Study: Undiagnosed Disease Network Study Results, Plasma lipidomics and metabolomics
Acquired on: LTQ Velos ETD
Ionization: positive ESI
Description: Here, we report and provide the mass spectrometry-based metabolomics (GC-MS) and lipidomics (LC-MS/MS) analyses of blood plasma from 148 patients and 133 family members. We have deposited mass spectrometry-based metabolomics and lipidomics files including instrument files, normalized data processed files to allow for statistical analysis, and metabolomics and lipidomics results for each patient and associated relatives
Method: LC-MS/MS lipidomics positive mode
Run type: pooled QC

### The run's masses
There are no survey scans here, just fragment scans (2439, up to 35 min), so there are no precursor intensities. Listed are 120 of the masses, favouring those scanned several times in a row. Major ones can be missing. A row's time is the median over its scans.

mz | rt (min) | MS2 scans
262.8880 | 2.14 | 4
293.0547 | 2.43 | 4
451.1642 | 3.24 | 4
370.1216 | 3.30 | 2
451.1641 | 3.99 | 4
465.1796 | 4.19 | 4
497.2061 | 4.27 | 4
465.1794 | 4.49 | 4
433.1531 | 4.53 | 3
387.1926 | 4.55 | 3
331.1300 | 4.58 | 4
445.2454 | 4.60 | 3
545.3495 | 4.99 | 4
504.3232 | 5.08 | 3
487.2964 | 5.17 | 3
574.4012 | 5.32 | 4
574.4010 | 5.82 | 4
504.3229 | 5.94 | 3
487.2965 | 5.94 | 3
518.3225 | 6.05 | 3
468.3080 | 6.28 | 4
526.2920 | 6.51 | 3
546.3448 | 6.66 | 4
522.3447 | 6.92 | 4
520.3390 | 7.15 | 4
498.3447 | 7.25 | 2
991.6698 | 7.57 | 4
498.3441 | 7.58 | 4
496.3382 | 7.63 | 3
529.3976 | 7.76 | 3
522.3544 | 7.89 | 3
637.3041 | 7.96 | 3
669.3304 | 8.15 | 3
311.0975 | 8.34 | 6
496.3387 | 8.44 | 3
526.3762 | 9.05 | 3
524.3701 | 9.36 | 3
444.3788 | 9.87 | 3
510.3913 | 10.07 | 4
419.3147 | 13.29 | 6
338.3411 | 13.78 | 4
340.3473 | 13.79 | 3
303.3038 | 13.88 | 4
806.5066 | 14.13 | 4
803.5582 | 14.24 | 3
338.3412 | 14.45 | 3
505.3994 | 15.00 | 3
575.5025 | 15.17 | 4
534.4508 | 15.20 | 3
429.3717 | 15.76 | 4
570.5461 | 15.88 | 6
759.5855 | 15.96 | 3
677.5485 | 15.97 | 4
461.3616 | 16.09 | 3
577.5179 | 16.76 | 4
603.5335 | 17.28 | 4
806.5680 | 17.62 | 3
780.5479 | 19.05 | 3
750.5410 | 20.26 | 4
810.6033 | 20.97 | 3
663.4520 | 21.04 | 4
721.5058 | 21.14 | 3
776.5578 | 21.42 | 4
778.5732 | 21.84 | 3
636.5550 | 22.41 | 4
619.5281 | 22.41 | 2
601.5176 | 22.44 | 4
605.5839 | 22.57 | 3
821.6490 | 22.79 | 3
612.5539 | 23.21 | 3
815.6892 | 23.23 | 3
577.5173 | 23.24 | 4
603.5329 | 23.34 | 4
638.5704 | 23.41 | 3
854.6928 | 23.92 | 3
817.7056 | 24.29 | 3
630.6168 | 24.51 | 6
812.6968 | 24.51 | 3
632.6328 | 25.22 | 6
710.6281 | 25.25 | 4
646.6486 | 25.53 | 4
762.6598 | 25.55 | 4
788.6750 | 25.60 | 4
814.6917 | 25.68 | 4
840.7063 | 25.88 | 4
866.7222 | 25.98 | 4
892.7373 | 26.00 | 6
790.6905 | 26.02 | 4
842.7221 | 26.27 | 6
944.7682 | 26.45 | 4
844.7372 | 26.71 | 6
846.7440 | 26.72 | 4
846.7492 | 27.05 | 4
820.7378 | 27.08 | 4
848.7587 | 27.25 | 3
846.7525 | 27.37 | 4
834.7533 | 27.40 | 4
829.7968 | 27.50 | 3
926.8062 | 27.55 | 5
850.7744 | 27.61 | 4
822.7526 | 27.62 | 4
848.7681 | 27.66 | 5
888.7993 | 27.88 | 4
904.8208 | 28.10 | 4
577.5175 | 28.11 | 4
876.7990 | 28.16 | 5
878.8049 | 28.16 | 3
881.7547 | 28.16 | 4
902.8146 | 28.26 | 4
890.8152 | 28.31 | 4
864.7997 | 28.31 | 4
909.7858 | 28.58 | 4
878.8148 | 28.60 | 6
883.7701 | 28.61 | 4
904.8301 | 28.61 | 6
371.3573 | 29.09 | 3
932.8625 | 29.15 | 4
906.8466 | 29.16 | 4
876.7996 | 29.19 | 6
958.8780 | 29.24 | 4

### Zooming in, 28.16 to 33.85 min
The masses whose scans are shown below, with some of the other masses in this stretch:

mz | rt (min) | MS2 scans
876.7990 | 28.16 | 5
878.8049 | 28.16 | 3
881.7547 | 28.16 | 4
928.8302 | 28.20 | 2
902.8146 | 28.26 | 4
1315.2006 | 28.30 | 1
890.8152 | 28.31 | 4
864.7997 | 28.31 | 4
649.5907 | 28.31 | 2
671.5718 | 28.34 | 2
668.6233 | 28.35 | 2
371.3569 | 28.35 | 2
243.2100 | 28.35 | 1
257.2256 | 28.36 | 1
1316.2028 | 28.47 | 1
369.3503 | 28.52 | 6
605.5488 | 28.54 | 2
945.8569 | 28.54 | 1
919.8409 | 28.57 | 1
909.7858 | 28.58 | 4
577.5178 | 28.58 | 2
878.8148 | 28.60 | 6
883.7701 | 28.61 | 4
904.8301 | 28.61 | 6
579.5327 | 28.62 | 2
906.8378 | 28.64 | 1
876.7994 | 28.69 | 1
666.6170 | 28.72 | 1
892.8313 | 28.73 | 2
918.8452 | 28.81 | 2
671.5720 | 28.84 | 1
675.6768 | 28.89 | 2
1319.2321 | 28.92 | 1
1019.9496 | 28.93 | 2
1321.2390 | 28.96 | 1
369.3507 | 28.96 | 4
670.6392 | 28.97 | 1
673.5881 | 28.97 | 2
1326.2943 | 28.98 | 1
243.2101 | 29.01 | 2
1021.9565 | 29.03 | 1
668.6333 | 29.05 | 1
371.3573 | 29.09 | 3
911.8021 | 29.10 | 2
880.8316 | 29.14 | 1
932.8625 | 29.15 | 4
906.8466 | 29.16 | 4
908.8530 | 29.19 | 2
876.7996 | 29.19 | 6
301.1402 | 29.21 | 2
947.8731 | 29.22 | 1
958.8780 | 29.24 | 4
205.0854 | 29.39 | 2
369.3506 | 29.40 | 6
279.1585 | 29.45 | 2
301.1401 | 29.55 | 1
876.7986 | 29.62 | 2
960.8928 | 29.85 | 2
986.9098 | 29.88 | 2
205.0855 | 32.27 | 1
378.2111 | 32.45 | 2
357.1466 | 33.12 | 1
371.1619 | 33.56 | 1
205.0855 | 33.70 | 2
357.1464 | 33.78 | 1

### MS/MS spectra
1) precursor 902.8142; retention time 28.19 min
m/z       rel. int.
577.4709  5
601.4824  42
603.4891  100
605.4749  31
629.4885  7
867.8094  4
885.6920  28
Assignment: Ion formula probably C57H108NO6+.

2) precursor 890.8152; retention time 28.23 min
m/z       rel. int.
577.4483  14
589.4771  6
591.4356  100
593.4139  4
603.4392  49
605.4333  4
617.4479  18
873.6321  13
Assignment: The ion is C56H108NO6+. This scan alone may not settle the call. Much of the strong signal is not assigned to this ion.

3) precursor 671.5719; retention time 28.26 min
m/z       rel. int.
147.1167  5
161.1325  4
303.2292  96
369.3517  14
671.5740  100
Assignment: Tentatively the lipid CE 18:2 (C45H76O2, [M+Na]+). Estimated probability 0.58.
Peak formulas, by exact mass: m/z 671.5740 C45H76NaO2+ (precursor) | m/z 369.3517 C27H45+ | m/z 303.2292 C18H32NaO2+ | m/z 161.1325 C12H17+ | m/z 147.1167 C11H15+

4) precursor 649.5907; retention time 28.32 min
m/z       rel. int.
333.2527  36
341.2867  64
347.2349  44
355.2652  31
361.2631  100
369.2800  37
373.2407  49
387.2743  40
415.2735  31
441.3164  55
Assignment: Comes out with scan 3, and the two masses fit one molecule, C45H76O2, as [M+Na]+ there and [M+H]+ here. So this ion is probably C45H77O2+.

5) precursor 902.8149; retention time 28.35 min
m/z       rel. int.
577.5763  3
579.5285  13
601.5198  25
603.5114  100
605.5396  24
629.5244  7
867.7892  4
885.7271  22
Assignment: The ion is C57H108NO6+. This scan alone may not settle the call. Much of the strong signal is not assigned to this ion.

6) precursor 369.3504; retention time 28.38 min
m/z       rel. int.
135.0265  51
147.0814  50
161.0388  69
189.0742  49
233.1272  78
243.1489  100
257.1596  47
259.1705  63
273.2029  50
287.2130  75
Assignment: The ion is C27H45+. This scan alone may not settle the call. Much of the strong signal is not assigned to this ion.

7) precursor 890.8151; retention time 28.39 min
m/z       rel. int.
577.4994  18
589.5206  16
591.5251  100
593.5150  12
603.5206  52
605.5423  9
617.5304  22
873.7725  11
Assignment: The ion is C56H108NO6+.

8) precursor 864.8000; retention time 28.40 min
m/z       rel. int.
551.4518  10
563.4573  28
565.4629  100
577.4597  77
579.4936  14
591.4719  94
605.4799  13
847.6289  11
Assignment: The ion is C54H106NO6+. This scan alone may not settle the call. Much of the strong signal is not assigned to this ion.

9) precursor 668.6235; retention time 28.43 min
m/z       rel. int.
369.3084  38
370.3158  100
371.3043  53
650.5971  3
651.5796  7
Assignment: Ion formula probably C45H80NO2+. The selected precursor is its M+2 isotope peak.

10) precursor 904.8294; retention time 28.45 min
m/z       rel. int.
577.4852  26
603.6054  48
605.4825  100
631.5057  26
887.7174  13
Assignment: Ion formula probably C57H110NO6+. Much of the strong signal is not assigned to this ion.

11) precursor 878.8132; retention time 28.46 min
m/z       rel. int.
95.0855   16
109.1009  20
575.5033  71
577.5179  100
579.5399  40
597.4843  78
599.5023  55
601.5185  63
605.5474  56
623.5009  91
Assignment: Ion C55H108NO6+, likely [M+NH4]+ of C55H104O6; structure open. Much of the strong signal is not assigned to this ion.

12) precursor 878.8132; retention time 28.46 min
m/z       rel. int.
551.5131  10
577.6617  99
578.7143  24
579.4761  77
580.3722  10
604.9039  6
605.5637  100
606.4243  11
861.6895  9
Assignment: Ion formula probably C55H108NO6+.

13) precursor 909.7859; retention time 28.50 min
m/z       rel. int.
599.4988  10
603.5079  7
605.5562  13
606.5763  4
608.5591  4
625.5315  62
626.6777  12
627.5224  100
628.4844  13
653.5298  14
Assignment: The ion is C57H106NaO6+. This scan alone may not settle the call.

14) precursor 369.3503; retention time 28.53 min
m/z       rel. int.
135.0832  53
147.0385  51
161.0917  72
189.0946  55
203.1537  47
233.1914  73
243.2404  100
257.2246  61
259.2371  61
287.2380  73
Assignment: The ion is C27H45+. This scan alone may not settle the call. Much of the strong signal is not assigned to this ion.

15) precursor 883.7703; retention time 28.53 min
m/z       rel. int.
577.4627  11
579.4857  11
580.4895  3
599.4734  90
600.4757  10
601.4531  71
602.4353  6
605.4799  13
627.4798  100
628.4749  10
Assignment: Appears at about the same time as scan 11, and together they fit one molecule, C55H104O6, as [M+NH4]+ there and [M+Na]+ here. That would make the ion C55H104NaO6+.

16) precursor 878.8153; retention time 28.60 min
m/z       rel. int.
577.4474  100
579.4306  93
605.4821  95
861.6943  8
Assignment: Ion formula probably C55H108NO6+. Much of the strong signal is not assigned to this ion.

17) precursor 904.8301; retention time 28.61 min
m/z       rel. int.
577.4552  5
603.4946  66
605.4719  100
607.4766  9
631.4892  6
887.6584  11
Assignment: Ion formula probably C57H110NO6+. This scan alone may not settle the call. Much of the strong signal is not assigned to this ion.

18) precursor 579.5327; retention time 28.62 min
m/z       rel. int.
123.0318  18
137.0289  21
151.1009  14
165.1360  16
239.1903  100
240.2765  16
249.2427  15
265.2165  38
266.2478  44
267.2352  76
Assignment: The ion is C37H71O4+. This scan alone may not settle the call.

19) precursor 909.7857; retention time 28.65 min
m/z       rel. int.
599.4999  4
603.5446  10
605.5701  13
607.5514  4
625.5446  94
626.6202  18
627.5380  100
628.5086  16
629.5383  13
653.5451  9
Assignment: The ion is C57H106NaO6+. This scan alone may not settle the call.

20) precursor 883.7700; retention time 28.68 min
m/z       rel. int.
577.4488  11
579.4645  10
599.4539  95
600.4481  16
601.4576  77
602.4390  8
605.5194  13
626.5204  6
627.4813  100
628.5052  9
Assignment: This mass peaks at the same time as that of scan 11, and together they fit one molecule, C55H104O6, as [M+NH4]+ there and [M+Na]+ here. The ion is then C55H104NaO6+.

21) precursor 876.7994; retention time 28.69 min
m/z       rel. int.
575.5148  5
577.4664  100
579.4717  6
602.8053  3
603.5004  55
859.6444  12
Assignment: Ion formula probably C55H106NO6+. This scan alone may not settle the call.

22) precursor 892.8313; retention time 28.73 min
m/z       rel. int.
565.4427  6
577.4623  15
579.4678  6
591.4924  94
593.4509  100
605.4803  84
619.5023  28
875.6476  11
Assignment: The ion is C56H110NO6+. This scan alone may not settle the call. Much of the strong signal is not assigned to this ion.

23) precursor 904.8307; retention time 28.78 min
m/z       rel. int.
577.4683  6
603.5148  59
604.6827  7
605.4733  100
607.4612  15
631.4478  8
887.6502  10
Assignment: Ion formula probably C57H110NO6+. This scan alone may not settle the call. Much of the strong signal is not assigned to this ion.

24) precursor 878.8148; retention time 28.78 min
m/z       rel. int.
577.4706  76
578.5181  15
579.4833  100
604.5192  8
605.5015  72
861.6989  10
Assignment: The ion is C55H108NO6+. This scan alone may not settle the call. Much of the strong signal is not assigned to this ion.

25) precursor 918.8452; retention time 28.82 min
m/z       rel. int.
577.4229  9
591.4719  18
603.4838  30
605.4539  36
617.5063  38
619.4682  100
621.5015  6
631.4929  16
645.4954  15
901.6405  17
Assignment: The ion is C58H112NO6+. This scan alone may not settle the call. Much of the strong signal is not assigned to this ion.

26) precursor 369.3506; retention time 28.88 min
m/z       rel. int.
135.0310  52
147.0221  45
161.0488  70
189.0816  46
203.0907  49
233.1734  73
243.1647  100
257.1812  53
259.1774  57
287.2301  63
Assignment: The ion is C27H45+. This scan alone may not settle the call. Much of the strong signal is not assigned to this ion.

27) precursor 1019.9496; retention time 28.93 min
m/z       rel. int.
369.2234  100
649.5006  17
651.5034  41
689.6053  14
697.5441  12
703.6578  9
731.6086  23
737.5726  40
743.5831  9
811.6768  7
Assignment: Ion formula probably C72H123O2+. This scan alone may not settle the call. Much of the strong signal is not assigned to this ion.

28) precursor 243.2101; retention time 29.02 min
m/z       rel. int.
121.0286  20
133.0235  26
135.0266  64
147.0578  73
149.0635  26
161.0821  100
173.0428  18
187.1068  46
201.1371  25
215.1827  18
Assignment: The ion is C18H27+. This scan alone may not settle the call. Much of the strong signal is not assigned to this ion.

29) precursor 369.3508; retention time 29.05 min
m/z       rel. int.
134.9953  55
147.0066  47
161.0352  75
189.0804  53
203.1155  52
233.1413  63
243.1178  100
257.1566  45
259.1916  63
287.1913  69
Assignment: The ion is C27H45+. This scan alone may not settle the call. Much of the strong signal is not assigned to this ion.

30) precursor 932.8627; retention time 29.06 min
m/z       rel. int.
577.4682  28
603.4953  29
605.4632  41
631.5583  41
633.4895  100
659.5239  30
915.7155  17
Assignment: The ion is C59H114NO6+. Much of the strong signal is not assigned to this ion.

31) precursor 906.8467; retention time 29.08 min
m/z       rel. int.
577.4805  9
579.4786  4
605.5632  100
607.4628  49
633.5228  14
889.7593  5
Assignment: Ion formula probably C57H112NO6+.

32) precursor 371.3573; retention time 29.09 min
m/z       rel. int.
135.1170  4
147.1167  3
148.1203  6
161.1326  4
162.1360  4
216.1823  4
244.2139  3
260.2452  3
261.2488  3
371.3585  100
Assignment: By mass alone: 161.1326 C12H17+, 147.1167 C11H15+, 135.1170 C10H15+.

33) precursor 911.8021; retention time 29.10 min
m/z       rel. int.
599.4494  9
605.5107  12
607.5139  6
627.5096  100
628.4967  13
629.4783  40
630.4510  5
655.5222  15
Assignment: The ion is C57H108NaO6+. This ion alone may not settle the call.

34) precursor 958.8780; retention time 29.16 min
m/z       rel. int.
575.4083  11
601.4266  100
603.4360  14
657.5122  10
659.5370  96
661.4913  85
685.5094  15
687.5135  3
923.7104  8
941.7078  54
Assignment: Ion formula probably C61H116NO6+. Much of the strong signal is not assigned to this ion.

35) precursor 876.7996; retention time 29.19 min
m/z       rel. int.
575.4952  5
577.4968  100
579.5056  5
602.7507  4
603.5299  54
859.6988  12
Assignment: Ion formula probably C55H106NO6+. This scan alone may not settle the call. Much of the strong signal is not assigned to this ion.

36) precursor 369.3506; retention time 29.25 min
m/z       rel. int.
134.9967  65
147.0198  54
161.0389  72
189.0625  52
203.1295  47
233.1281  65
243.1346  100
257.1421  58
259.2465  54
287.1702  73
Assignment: The ion is C27H45+. This scan alone may not settle the call. Much of the strong signal is not assigned to this ion.

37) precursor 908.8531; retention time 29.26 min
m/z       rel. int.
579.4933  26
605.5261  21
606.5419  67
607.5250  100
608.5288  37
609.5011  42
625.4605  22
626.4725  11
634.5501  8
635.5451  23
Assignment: Ion formula probably C57H112NO6+. The selected precursor is its M+2 isotope peak.

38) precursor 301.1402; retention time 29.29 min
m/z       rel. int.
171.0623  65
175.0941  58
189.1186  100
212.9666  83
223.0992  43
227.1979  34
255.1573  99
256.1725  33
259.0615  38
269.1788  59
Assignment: Ion formula probably C16H22NaO4+. This scan alone may not settle the call.

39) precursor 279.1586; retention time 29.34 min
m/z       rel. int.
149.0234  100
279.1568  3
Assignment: Ion C16H23O4+, likely [M+H]+ of C16H22O4; structure open. Estimated probability 0.77. Likely class: Benzene and substituted derivatives.
Structure candidates for C16H22O4 [M+H]+, most likely first: Dibutyl phthalate, CCCCOC(=O)c1ccccc1C(=O)OCCCC 0.27 | Diisobutyl phthalate, CC(C)COC(=O)c1ccccc1C(=O)OCC(C)C 0.06 | Octyl hydrogen phthalate, CCCCCCCCOC(=O)c1ccccc1C(=O)O 0.05 | something else 0.62
Peak formulas, by exact mass: m/z 279.1568 C16H23O4+ (precursor) | m/z 149.0234 C8H5O3+

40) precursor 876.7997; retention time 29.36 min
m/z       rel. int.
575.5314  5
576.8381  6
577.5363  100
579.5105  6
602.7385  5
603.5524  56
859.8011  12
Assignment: Ion formula probably C55H106NO6+. This scan alone may not settle the call.

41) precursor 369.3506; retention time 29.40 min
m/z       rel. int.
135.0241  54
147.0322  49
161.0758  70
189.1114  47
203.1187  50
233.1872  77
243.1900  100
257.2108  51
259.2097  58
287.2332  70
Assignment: The ion is C27H45+. This scan alone may not settle the call. Much of the strong signal is not assigned to this ion.

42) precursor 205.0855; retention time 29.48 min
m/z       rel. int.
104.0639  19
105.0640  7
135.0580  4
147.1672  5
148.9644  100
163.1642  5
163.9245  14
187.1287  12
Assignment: Ion formula probably C12H13O3+. This scan alone may not settle the call. Much of the strong signal is not assigned to this ion.

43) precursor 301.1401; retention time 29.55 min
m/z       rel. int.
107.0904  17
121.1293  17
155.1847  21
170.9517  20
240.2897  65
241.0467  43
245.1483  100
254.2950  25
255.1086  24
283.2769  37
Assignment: Ion formula probably C16H22NaO4+. This scan alone may not settle the call.

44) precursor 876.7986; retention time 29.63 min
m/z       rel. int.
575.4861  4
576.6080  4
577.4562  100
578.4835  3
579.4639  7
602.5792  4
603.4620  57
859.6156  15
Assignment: Ion formula probably C55H106NO6+. This scan alone may not settle the call. Much of the strong signal is not assigned to this ion.

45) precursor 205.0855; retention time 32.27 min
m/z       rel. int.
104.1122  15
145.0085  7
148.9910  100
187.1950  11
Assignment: The ion is C12H13O3+. This scan alone may not settle the call. Much of the strong signal is not assigned to this ion.

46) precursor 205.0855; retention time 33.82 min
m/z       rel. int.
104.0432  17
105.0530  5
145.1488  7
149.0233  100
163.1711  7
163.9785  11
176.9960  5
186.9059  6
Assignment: The ion is C12H13O3+. Estimated probability 0.92.
Peak formulas, by exact mass: m/z 149.0233 C8H5O3+ (loss of C4H8)

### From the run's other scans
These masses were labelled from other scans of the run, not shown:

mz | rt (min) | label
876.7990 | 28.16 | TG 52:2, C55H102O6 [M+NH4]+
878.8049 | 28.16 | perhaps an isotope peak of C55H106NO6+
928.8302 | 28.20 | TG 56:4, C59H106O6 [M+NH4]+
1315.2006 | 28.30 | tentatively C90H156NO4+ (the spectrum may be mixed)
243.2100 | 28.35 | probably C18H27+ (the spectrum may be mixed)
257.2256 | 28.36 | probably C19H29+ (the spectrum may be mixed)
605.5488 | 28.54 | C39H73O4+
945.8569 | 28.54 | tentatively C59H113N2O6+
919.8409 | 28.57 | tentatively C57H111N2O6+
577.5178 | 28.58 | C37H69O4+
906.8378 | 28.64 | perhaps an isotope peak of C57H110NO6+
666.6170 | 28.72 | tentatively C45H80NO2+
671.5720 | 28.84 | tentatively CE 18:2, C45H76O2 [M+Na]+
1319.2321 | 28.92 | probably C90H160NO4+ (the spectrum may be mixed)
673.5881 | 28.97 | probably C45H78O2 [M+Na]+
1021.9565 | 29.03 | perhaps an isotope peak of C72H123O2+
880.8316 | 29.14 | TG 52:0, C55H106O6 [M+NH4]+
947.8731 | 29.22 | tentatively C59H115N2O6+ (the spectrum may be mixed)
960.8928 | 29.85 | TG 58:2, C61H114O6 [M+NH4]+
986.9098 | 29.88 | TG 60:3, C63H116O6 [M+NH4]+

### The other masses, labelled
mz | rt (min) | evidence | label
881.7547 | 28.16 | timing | probably [M+Na]+ of the molecule that gives 876.7990 (TG 52:2)
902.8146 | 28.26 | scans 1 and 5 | tentatively C57H108NO6+
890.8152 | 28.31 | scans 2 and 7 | probably C56H108NO6+ (the spectrum may be mixed)
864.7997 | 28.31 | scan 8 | probably C54H106NO6+ (the spectrum may be mixed)
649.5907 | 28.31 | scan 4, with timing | probably [M+H]+ of the molecule that gives 671.5718 (tentatively CE 18:2)
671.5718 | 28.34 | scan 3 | tentatively CE 18:2, C45H76O2 [M+Na]+
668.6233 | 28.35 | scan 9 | perhaps an isotope peak of C45H80NO2+
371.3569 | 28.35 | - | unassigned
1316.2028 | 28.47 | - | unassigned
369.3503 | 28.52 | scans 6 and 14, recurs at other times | probably C27H45+ (the spectrum may be mixed) (perhaps background, or a peak's tail)
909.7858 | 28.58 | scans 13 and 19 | probably C57H106NaO6+
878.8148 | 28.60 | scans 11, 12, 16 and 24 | probably C55H104O6 [M+NH4]+ (the spectrum may be mixed)
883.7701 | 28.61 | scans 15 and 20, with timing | probably [M+Na]+ of the molecule that gives 878.8148 (C55H104O6)
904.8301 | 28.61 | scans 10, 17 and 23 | tentatively C57H110NO6+ (the spectrum may be mixed)
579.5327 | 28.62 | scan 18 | probably C37H71O4+
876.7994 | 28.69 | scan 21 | tentatively C55H106NO6+
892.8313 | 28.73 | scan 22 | probably C56H110NO6+ (the spectrum may be mixed)
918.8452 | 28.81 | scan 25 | probably C58H112NO6+ (the spectrum may be mixed)
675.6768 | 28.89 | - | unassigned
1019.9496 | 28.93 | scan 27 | tentatively C72H123O2+ (the spectrum may be mixed)
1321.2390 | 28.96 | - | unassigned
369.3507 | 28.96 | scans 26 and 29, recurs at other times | probably C27H45+ (the spectrum may be mixed) (perhaps background, or a peak's tail)
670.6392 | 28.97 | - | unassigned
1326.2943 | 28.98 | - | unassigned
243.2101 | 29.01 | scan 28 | probably C18H27+ (the spectrum may be mixed)
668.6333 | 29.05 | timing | probably [M+NH4]+ of the molecule that gives 673.5881 (C45H78O2)
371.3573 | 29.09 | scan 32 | unassigned
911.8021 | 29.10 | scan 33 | probably C57H108NaO6+
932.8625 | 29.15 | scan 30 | probably C59H114NO6+ (the spectrum may be mixed)
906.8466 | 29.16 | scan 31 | tentatively C57H112NO6+
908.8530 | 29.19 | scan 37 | perhaps an isotope peak of C57H112NO6+
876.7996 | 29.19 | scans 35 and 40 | tentatively C55H106NO6+ (the spectrum may be mixed)
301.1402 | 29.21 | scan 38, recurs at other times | tentatively C16H22NaO4+ (perhaps background, or a peak's tail)
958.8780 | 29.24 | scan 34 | tentatively C61H116NO6+ (the spectrum may be mixed)
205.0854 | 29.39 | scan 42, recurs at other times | tentatively C12H13O3+ (the spectrum may be mixed) (perhaps background, or a peak's tail)
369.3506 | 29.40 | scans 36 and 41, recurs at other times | probably C27H45+ (the spectrum may be mixed) (perhaps background, or a peak's tail)
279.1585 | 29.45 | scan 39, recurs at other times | probably C16H22O4 [M+H]+ (perhaps background, or a peak's tail)
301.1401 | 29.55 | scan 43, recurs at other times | tentatively C16H22NaO4+ (perhaps background, or a peak's tail)
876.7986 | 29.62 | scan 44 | tentatively C55H106NO6+ (the spectrum may be mixed)
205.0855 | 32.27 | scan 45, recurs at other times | probably C12H13O3+ (the spectrum may be mixed) (perhaps background, or a peak's tail)
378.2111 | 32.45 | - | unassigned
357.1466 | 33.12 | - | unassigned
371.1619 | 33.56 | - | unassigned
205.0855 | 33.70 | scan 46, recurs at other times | C12H13O3+ (perhaps background, or a peak's tail)
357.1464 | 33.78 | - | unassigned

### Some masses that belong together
- At 28.16 min, 2 masses probably come from one molecule, TG 52:2 (C55H102O6): 876.7990 [M+NH4]+ and 881.7547 [M+Na]+.
- At 28.34 min, 2 masses probably come from one molecule, tentatively CE 18:2 (C45H76O2): 671.5718 [M+Na]+ and 649.5907 [M+H]+.
- At 28.60 min, 2 masses probably come from one molecule, C55H104O6: 878.8148 [M+NH4]+ and 883.7701 [M+Na]+.
- At 28.97 min, 2 masses probably come from one molecule, C45H78O2: 673.5881 [M+Na]+ and 668.6333 [M+NH4]+.